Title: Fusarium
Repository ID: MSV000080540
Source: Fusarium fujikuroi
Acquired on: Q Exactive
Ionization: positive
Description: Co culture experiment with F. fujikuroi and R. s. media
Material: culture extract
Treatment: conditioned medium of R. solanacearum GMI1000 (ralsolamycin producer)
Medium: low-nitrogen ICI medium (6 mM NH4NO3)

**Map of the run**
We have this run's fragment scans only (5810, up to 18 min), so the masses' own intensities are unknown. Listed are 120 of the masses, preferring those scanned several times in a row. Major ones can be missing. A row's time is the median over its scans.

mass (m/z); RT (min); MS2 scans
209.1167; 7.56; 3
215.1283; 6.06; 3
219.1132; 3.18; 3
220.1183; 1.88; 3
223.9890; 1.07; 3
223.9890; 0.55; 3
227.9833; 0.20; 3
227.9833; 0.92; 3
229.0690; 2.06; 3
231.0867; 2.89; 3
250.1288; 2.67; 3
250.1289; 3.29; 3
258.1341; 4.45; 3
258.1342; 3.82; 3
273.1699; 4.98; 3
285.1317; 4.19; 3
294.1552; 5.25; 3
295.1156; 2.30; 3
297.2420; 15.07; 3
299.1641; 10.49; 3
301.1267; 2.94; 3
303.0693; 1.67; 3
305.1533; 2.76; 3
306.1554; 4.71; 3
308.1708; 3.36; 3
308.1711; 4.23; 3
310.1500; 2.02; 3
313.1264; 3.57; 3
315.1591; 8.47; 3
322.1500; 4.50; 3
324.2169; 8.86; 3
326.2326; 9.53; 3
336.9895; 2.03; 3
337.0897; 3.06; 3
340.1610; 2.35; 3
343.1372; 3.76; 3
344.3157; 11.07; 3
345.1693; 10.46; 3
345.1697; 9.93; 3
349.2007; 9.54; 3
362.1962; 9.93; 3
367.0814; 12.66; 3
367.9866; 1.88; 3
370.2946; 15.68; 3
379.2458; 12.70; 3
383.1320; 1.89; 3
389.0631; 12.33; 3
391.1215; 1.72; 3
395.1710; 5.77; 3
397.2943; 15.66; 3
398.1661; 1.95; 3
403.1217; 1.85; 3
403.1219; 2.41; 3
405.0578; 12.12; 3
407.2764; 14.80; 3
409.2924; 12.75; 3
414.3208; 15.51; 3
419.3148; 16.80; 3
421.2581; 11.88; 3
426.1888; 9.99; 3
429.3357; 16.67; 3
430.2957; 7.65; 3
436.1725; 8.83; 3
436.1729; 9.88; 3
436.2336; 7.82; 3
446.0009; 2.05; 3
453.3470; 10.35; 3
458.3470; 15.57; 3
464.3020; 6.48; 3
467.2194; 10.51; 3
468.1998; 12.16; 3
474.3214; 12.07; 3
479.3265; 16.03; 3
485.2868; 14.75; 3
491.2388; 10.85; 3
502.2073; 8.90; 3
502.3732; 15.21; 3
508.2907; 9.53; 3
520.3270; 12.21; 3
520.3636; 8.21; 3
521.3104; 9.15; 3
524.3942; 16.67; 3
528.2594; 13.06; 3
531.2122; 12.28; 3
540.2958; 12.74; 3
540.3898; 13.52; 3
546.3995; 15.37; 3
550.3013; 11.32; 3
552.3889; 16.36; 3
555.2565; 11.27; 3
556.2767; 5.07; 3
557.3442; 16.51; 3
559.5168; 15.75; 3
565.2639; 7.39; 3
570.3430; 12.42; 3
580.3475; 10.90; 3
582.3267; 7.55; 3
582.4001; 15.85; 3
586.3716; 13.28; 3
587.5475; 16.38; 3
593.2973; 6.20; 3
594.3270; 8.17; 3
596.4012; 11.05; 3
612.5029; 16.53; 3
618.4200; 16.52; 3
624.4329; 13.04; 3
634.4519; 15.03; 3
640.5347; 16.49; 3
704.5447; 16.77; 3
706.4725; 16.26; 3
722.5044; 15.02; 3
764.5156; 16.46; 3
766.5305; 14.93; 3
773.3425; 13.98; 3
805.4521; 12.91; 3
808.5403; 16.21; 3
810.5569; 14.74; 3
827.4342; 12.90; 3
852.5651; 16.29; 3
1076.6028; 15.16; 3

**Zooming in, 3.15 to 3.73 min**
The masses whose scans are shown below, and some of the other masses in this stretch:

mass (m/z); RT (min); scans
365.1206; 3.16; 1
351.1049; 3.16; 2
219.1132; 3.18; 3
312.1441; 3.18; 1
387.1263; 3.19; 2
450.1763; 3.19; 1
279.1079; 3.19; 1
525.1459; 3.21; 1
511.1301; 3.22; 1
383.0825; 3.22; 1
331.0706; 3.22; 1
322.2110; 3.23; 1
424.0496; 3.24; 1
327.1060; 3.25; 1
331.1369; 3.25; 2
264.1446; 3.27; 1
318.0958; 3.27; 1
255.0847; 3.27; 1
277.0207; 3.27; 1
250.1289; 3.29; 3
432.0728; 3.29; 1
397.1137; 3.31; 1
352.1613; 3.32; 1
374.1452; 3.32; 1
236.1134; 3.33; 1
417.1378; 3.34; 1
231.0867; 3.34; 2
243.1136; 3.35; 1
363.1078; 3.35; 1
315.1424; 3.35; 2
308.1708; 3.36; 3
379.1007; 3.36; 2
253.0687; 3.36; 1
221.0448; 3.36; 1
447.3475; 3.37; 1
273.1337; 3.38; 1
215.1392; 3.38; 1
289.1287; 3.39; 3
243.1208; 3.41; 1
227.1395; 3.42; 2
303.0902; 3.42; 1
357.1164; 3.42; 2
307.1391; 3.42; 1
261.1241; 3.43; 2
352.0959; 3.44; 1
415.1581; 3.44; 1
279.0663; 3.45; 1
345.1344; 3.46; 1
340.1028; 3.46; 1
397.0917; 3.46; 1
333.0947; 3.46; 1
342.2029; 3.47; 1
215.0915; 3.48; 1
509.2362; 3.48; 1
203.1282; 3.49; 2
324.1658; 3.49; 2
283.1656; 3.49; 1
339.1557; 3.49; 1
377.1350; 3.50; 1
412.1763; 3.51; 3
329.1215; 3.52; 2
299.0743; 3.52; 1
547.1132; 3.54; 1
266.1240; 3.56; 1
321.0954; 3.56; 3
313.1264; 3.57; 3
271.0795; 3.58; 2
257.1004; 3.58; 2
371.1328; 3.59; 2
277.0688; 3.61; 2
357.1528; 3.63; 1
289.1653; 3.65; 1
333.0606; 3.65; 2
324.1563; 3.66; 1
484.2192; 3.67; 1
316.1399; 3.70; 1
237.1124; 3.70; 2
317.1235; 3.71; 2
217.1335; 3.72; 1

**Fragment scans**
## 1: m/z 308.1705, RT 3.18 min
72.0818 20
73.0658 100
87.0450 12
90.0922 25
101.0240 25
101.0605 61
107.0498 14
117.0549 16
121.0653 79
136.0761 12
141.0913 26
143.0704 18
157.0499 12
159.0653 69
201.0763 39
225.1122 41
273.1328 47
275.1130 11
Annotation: Ion formula probably C13H26NO7+. Confidence 0.77.
Peak assignments:
73.0658 = C4H9O+
87.0450 = C4H7O2+
101.0240 = C4H5O3+
101.0605 = C5H9O2+
107.0498 = C7H7O+
117.0549 = C5H9O3+
141.0913 = C8H13O2+
143.0704 = C7H11O3+
157.0499 = C7H9O4+
159.0653 = C7H11O4+
225.1122 = C12H17O4+
273.1328 = C13H21O6+ loss of H2O + NH3

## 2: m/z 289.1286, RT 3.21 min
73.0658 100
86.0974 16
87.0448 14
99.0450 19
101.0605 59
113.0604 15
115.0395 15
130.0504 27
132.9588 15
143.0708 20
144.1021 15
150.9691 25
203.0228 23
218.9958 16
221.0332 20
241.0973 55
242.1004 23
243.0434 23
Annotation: Losses from the precursor: C6H10O4 to 143.0708. Low-mass fragments fit 143.0708 C7H11O3+, 130.0504 C5H8NO3+, 115.0395 C5H7O3+, 113.0604 C6H9O2+, 101.0605 C5H9O2+, 99.0450 C5H7O2+, 87.0448 C4H7O2+, 86.0974 C5H12N+, 73.0658 C4H9O+.

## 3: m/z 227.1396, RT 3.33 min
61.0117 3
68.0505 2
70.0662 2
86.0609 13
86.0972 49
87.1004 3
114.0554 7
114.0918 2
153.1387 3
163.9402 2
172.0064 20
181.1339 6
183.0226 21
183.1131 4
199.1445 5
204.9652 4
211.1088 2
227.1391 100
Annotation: Likely formula C11H18N2O3 ([M+H]+, ion C11H19N2O3+). Confidence 0.99. Likely class: Carboxylic acids and derivatives.
Peak assignments:
68.0505 = C4H6N+
70.0662 = C4H8N+
86.0609 = C4H8NO+
86.0972 = C5H12N+
114.0554 = C5H8NO2+
114.0918 = C6H12NO+
153.1387 = C9H17N2+ loss of C2H2O3
181.1339 = C10H17N2O+ loss of CH2O2
183.1131 = C9H15N2O2+ loss of C2H4O
199.1445 = C10H19N2O2+ loss of CO
211.1088 = C10H15N2O3+ loss of CH4
227.1391 = C11H19N2O3+ (precursor)

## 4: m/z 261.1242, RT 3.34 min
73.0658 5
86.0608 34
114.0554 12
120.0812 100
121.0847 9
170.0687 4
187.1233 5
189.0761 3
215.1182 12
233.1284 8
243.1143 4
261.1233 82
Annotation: Composition C14H17N2O3+; not identified further. Confidence 1.00.
Peak assignments:
73.0658 = C4H9O+
86.0608 = C4H8NO+
114.0554 = C5H8NO2+
120.0812 = C8H10N+
187.1233 = C12H15N2+ loss of C2H2O3
215.1182 = C13H15N2O+ loss of CH2O2
233.1284 = C13H17N2O2+ loss of CO
243.1143 = C14H15N2O2+ loss of H2O
261.1233 = C14H17N2O3+ (precursor)

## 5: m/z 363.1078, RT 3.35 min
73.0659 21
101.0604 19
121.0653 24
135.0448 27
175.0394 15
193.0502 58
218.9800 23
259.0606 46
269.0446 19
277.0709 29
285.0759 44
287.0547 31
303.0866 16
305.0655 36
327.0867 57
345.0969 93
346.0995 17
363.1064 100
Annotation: Composition C18H19O8+; not identified further. Confidence 0.98.
Peak assignments:
73.0659 = C4H9O+
101.0604 = C5H9O2+
135.0448 = C8H7O2+
175.0394 = C10H7O3+
193.0502 = C10H9O4+
259.0606 = C14H11O5+
269.0446 = C15H9O5+
277.0709 = C14H13O6+ loss of C4H6O2
285.0759 = C16H13O5+ loss of C2H6O3
287.0547 = C15H11O6+ loss of C3H8O2
303.0866 = C16H15O6+ loss of C2H4O2
305.0655 = C15H13O7+ loss of C3H6O
327.0867 = C18H15O6+ loss of 2 H2O
345.0969 = C18H17O7+ loss of H2O
363.1064 = C18H19O8+ (precursor)

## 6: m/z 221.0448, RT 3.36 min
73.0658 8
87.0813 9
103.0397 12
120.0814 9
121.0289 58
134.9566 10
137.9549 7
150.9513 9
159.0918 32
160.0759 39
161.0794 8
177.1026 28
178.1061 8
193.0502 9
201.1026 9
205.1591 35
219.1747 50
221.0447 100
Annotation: Losses from the precursor: CO to 193.0502.

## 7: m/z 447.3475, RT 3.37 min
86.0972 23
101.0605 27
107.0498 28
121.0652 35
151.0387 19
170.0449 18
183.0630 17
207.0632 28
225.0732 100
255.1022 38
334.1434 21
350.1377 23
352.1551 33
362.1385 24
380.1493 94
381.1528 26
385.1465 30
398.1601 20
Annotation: Low-mass fragments fit 107.0498 C7H7O+, 101.0605 C5H9O2+, 86.0972 C5H12N+.

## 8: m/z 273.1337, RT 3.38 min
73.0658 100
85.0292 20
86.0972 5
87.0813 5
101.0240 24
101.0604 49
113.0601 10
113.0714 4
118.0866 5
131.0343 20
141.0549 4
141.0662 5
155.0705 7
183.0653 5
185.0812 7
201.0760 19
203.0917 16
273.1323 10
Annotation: Ranked ion formulas (unconfirmed): C13H21O6+ 0.70. If right, neutral C13H20O6, [M+H]+. Assuming C13H21O6+: assigned product ions: 203.0917 C9H15O5+, 201.0760 C9H13O5+, 185.0812 C9H13O4+, 183.0653 C9H11O4+, 155.0705 C8H11O3+, 141.0549 C7H9O3+, 131.0343 C5H7O4+, 113.0601 C6H9O2+, 101.0604 C5H9O2+, 101.0240 C4H5O3+, 87.0813 C5H11O+, 85.0292 C4H5O2+, 73.0658 C4H9O+.

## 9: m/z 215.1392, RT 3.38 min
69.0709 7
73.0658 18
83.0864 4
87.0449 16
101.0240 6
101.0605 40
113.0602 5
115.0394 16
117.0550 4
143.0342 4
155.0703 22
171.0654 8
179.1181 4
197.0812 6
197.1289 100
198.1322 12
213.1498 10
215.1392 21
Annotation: [M+H]+ of C10H18N2O3; a weak lead is Dethiobiotin, CC1NC(=O)NC1CCCCCC(=O)O or something close to it. Confidence 0.62.
Peak assignments:
69.0709 = C5H9+
73.0658 = C4H9O+
87.0449 = C4H7O2+
101.0240 = C4H5O3+
101.0605 = C5H9O2+
113.0602 = C6H9O2+
115.0394 = C5H7O3+
117.0550 = C5H9O3+ loss of C5H10N2
155.0703 = C8H11O3+ loss of C2H8N2
197.1289 = C10H17N2O2+ loss of H2O
215.1392 = C10H19N2O3+ (precursor)
Ranked candidates for C10H18N2O3 [M+H]+:
Dethiobiotin, CC1NC(=O)NC1CCCCCC(=O)O 25%
CC(C)CC1NC(CCC(=O)O)NC1=O 4%
other 71%

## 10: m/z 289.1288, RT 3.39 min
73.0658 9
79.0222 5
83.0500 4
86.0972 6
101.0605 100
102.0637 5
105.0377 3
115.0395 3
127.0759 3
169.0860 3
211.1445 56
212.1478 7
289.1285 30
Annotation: Low-mass fragments fit 101.0605 C5H9O2+, 86.0972 C5H12N+, 73.0658 C4H9O+.

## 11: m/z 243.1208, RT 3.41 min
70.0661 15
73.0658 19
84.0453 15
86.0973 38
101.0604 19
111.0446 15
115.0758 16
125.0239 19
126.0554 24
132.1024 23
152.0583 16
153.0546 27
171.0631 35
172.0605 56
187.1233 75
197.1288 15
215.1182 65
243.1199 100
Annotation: Losses from the precursor: C3H9NO2 to 152.0583. Low-mass fragments fit 132.1024 C6H14NO2+, 115.0758 C6H11O2+, 101.0604 C5H9O2+, 86.0973 C5H12N+, 84.0453 C4H6NO+, 73.0658 C4H9O+, 70.0661 C4H8N+.

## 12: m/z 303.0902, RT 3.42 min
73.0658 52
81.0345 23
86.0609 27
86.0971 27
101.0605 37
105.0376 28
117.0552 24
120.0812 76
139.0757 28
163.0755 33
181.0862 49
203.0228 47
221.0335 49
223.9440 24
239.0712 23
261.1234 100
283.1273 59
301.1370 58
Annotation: Low-mass fragments fit 120.0812 C8H10N+, 117.0552 C5H9O3+, 101.0605 C5H9O2+, 86.0971 C5H12N+, 86.0609 C4H8NO+, 81.0345 C5H5O+, 73.0658 C4H9O+.

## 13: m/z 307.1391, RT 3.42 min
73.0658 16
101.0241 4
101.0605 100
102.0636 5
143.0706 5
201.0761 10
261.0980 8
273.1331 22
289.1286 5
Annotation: Ion formula probably C13H23O8+. Confidence 0.60.
Peak assignments:
73.0658 = C4H9O+
101.0605 = C5H9O2+
143.0706 = C7H11O3+
201.0761 = C9H13O5+
261.0980 = C11H17O7+ loss of C2H6O
289.1286 = C13H21O7+ loss of H2O

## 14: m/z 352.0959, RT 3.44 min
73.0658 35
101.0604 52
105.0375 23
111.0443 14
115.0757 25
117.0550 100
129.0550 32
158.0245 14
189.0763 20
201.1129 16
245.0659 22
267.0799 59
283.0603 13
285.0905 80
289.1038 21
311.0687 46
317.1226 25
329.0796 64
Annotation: Low-mass fragments fit 129.0550 C6H9O3+, 117.0550 C5H9O3+, 115.0757 C6H11O2+, 101.0604 C5H9O2+, 73.0658 C4H9O+.

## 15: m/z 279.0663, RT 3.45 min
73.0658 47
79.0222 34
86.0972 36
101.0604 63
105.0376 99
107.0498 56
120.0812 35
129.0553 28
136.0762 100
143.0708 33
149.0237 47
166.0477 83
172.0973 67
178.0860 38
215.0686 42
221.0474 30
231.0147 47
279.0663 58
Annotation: Low-mass fragments fit 143.0708 C7H11O3+, 136.0762 C8H10NO+, 129.0553 C6H9O3+, 120.0812 C8H10N+, 107.0498 C7H7O+, 101.0604 C5H9O2+, 86.0972 C5H12N+, 73.0658 C4H9O+.

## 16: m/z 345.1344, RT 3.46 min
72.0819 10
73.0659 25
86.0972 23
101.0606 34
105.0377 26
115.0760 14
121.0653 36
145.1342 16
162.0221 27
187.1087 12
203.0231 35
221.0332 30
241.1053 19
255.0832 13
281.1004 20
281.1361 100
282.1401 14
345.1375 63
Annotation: Low-mass fragments fit 145.1342 C7H17N2O+, 115.0760 C6H11O2+, 101.0606 C5H9O2+, 86.0972 C5H12N+, 73.0659 C4H9O+, 72.0819 C4H10N+.

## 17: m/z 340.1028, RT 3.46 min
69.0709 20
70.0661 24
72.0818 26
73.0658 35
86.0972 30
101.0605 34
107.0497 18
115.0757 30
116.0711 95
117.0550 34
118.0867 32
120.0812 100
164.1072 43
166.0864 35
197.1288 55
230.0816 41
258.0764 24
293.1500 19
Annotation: Likely formula C15H17NO8 ([M+H]+, ion C15H18NO8+). Confidence 1.00.
Peak assignments:
69.0709 = C5H9+
70.0661 = C4H8N+
72.0818 = C4H10N+
73.0658 = C4H9O+
86.0972 = C5H12N+
101.0605 = C5H9O2+
107.0497 = C7H7O+
115.0757 = C6H11O2+
116.0711 = C5H10NO2+
117.0550 = C5H9O3+
118.0867 = C5H12NO2+
120.0812 = C8H10N+
164.1072 = C10H14NO+
166.0864 = C9H12NO2+
230.0816 = C13H12NO3+
258.0764 = C14H12NO4+
Ranked candidates for C15H17NO8 [M+H]+:
O=C(O)CC(O)(CC(=O)NC(Cc1ccccc1)C(=O)O)C(=O)O 12%
O=C(O)CC(O)(CC(=O)O)C(=O)NC(Cc1ccccc1)C(=O)O 6%
other 82%

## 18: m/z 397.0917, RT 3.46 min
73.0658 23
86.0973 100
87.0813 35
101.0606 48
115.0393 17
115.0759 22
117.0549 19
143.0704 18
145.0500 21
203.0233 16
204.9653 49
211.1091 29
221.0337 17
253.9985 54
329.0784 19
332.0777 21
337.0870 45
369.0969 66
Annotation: Ranked ion formulas (unconfirmed): C13H21N2O10S+ 0.15. Losses from the precursor: CO to 369.0969. Low-mass fragments fit 117.0549 C5H9O3+, 115.0759 C6H11O2+, 115.0393 C5H7O3+, 101.0606 C5H9O2+, 87.0813 C5H11O+, 86.0973 C5H12N+, 73.0658 C4H9O+.

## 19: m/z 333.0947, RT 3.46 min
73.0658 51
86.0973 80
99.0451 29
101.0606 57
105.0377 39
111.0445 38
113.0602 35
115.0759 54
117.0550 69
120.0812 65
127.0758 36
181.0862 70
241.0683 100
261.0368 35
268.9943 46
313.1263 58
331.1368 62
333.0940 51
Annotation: Low-mass fragments fit 127.0758 C7H11O2+, 120.0812 C8H10N+, 117.0550 C5H9O3+, 115.0759 C6H11O2+, 113.0602 C6H9O2+, 111.0445 C6H7O2+, 101.0606 C5H9O2+, 99.0451 C5H7O2+, 86.0973 C5H12N+, 73.0658 C4H9O+.

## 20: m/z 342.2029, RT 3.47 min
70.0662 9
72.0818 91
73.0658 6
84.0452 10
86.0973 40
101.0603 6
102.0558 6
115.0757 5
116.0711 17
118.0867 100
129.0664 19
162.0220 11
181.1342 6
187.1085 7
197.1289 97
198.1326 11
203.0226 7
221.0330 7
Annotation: Composition C16H28N3O5+; not identified further. Confidence 0.97.
Peak assignments:
70.0662 = C4H8N+
72.0818 = C4H10N+
73.0658 = C4H9O+
84.0452 = C4H6NO+
86.0973 = C5H12N+
101.0603 = C5H9O2+
102.0558 = C4H8NO2+
115.0757 = C6H11O2+
116.0711 = C5H10NO2+
118.0867 = C5H12NO2+
129.0664 = C5H9N2O2+
181.1342 = C10H17N2O+
187.1085 = C8H15N2O3+
197.1289 = C10H17N2O2+

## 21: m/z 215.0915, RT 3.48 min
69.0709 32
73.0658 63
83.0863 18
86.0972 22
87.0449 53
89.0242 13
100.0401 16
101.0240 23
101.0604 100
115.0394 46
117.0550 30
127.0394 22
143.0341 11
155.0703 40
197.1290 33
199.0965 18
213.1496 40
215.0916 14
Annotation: Best formula C10H14O5 as [M+H]+; not identified further.
Peak assignments:
69.0709 = C5H9+
73.0658 = C4H9O+
83.0863 = C6H11+
87.0449 = C4H7O2+
89.0242 = C3H5O3+
101.0240 = C4H5O3+
101.0604 = C5H9O2+
115.0394 = C5H7O3+
117.0550 = C5H9O3+ loss of C5H6O2
127.0394 = C6H7O3+ loss of C4H8O2
143.0341 = C6H7O4+ loss of C4H8O
155.0703 = C8H11O3+ loss of C2H4O2
215.0916 = C10H15O5+ (precursor)

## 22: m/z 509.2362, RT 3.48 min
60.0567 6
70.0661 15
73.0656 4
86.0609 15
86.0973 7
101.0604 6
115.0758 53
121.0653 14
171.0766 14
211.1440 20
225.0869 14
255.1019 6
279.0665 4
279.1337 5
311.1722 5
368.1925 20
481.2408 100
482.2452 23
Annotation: Ranked ion formulas (unconfirmed): C21H37N2O12+ 0.14. Low-mass fragments fit 171.0766 C7H11N2O3+, 115.0758 C6H11O2+, 101.0604 C5H9O2+, 86.0973 C5H12N+, 86.0609 C4H8NO+, 70.0661 C4H8N+.

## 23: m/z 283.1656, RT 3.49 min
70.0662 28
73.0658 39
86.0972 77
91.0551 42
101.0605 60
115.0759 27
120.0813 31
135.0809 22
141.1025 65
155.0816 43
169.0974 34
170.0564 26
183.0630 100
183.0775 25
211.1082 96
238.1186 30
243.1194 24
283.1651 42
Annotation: Low-mass fragments fit 120.0813 C8H10N+, 115.0759 C6H11O2+, 101.0605 C5H9O2+, 91.0551 C7H7+, 86.0972 C5H12N+, 73.0658 C4H9O+, 70.0662 C4H8N+.

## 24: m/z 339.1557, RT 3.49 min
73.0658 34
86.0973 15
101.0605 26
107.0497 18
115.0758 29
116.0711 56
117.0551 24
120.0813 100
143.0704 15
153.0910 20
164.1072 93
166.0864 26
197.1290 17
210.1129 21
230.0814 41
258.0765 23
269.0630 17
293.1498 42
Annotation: Ranked ion formulas (unconfirmed): C16H23N2O6+ 0.66. If right, neutral C16H22N2O6, [M+H]+. Assuming C16H23N2O6+: peaks explained: 293.1498 C15H21N2O4+, 258.0765 C14H12NO4+, 230.0814 C13H12NO3+, 210.1129 C11H16NO3+, 197.1290 C10H17N2O2+, 166.0864 C9H12NO2+, 164.1072 C10H14NO+, 153.0910 C9H13O2+, 143.0704 C7H11O3+, 120.0813 C8H10N+, 117.0551 C5H9O3+, 116.0711 C5H10NO2+, 115.0758 C6H11O2+, 107.0497 C7H7O+, 101.0605 C5H9O2+, 86.0973 C5H12N+, 73.0658 C4H9O+. Losses from the precursor: C5H7NO3 to 210.1129.

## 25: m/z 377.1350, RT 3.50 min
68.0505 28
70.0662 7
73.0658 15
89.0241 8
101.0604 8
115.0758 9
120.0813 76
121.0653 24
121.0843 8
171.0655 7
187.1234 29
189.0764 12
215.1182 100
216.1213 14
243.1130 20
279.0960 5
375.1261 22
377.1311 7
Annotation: Low-mass fragments fit 120.0813 C8H10N+, 115.0758 C6H11O2+, 101.0604 C5H9O2+, 89.0241 C3H5O3+, 73.0658 C4H9O+, 70.0662 C4H8N+, 68.0505 C4H6N+.

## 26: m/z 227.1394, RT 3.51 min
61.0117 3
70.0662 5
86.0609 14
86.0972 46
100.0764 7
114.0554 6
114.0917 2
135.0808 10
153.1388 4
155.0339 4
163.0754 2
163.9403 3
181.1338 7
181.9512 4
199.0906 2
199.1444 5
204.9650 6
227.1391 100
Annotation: Composition C11H19N2O3+; not identified further. Confidence 1.00. Likely class: Carboxylic acids and derivatives.
Peak assignments:
70.0662 = C4H8N+
86.0609 = C4H8NO+
86.0972 = C5H12N+
100.0764 = C5H10NO+
114.0554 = C5H8NO2+
114.0917 = C6H12NO+
153.1388 = C9H17N2+ loss of C2H2O3
163.0754 = C10H11O2+
181.1338 = C10H17N2O+ loss of CH2O2
199.1444 = C10H19N2O2+ loss of CO
227.1391 = C11H19N2O3+ (precursor)

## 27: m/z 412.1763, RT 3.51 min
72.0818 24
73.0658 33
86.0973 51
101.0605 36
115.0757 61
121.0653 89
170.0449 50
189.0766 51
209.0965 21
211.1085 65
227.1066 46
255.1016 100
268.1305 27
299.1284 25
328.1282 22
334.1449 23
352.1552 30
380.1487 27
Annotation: Losses from the precursor: C2H4O2 to 352.1552, C8H13NO5 to 209.0965. Low-mass fragments fit 115.0757 C6H11O2+, 101.0605 C5H9O2+, 86.0973 C5H12N+, 73.0658 C4H9O+, 72.0818 C4H10N+.

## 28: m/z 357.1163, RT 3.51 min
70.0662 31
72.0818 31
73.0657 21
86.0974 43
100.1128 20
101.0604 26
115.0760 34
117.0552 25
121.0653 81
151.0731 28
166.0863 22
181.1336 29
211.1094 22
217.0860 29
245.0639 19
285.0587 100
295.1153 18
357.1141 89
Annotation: Low-mass fragments fit 117.0552 C5H9O3+, 115.0760 C6H11O2+, 101.0604 C5H9O2+, 100.1128 C6H14N+, 86.0974 C5H12N+, 73.0657 C4H9O+, 72.0818 C4H10N+, 70.0662 C4H8N+.

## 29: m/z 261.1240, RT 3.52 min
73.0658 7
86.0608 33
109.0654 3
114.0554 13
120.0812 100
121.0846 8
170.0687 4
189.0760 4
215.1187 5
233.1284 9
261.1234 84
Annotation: Composition C14H17N2O3+; not identified further. Confidence 1.00.
Peak assignments:
73.0658 = C4H9O+
86.0608 = C4H8NO+
114.0554 = C5H8NO2+
120.0812 = C8H10N+
215.1187 = C13H15N2O+ loss of CH2O2
233.1284 = C13H17N2O2+ loss of CO
261.1234 = C14H17N2O3+ (precursor)

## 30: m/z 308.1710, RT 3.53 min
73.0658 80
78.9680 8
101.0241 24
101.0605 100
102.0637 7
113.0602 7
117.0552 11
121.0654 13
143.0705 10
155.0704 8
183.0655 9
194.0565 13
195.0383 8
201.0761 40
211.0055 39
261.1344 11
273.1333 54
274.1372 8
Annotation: Ion formula probably C13H26NO7+. Confidence 0.65.
Peak assignments:
73.0658 = C4H9O+
101.0241 = C4H5O3+
101.0605 = C5H9O2+
113.0602 = C6H9O2+
117.0552 = C5H9O3+
143.0705 = C7H11O3+
155.0704 = C8H11O3+
261.1344 = C12H21O6+ loss of CH5NO
273.1333 = C13H21O6+ loss of H2O + NH3

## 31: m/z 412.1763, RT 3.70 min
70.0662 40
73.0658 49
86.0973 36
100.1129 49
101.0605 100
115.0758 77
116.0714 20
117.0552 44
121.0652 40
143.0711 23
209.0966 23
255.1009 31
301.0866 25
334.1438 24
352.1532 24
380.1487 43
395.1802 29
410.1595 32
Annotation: Ranked ion formulas (unconfirmed): C23H26NO6+ 0.40. Losses from the precursor: C8H13NO5 to 209.0966. Low-mass fragments fit 143.0711 C7H11O3+, 117.0552 C5H9O3+, 116.0714 C5H10NO2+, 115.0758 C6H11O2+, 101.0605 C5H9O2+, 100.1129 C6H14N+, 86.0973 C5H12N+, 73.0658 C4H9O+, 70.0662 C4H8N+.

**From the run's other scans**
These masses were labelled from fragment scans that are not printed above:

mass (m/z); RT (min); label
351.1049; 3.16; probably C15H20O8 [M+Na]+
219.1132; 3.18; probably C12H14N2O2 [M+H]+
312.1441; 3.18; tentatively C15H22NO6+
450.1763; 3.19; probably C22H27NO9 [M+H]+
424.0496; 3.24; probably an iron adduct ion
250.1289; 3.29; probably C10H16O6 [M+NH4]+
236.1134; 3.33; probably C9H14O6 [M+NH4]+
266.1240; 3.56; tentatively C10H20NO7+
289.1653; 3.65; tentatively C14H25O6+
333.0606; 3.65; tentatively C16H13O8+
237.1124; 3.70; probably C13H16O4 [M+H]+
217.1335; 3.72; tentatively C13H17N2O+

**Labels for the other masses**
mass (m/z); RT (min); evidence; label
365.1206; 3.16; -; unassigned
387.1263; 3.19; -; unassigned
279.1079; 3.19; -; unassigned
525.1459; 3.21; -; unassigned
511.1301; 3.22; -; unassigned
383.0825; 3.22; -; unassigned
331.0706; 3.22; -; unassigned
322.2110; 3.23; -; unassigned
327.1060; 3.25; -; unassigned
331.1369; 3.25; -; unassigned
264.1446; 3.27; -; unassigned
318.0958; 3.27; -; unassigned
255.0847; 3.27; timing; probably [M+Na]+ of the molecule that gives 250.1289 (C10H16O6)
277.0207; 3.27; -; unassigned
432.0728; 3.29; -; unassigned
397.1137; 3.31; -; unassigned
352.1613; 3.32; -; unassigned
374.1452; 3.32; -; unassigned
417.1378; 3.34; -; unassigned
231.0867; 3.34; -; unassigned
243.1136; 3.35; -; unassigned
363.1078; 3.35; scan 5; C18H19O8+
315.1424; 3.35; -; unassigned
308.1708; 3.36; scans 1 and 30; tentatively C13H26NO7+
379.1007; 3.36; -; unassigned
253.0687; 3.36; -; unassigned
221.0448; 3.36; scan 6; unassigned
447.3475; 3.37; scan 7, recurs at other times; unassigned (perhaps background, or a peak's tail)
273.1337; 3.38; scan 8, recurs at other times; unassigned (perhaps background, or a peak's tail)
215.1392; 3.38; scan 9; tentatively Dethiobiotin or an isomer, C10H18N2O3 [M+H]+
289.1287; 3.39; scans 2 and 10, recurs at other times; unassigned (perhaps background, or a peak's tail)
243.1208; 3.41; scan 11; unassigned
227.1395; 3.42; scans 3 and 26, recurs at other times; probably C11H18N2O3 [M+H]+ (perhaps background, or a peak's tail)
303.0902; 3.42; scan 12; unassigned
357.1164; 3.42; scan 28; unassigned
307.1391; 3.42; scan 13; tentatively C13H23O8+
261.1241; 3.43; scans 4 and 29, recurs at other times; C14H17N2O3+ (perhaps background, or a peak's tail)
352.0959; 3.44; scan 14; unassigned
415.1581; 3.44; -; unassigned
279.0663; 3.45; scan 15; unassigned
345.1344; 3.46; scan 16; unassigned
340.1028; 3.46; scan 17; probably C15H17NO8 [M+H]+
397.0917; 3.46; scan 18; unassigned
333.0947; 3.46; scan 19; unassigned
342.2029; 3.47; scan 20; C16H28N3O5+
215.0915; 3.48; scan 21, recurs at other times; probably C10H14O5 [M+H]+ (perhaps background, or a peak's tail)
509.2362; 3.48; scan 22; unassigned
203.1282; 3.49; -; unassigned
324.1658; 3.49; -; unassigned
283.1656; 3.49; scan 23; unassigned
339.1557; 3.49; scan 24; unassigned
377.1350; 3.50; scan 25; unassigned
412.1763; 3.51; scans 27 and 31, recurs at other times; unassigned (perhaps background, or a peak's tail)
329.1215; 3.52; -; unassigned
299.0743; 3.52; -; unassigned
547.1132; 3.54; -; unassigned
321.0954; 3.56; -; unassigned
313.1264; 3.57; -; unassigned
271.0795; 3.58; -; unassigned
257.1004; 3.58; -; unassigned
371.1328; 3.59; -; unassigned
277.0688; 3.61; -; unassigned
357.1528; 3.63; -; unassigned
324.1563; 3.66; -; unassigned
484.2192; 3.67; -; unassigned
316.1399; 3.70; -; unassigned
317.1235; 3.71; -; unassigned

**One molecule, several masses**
- At 3.29 min, 2 masses probably come from one molecule, C10H16O6: 250.1289 [M+NH4]+ and 255.0847 [M+Na]+.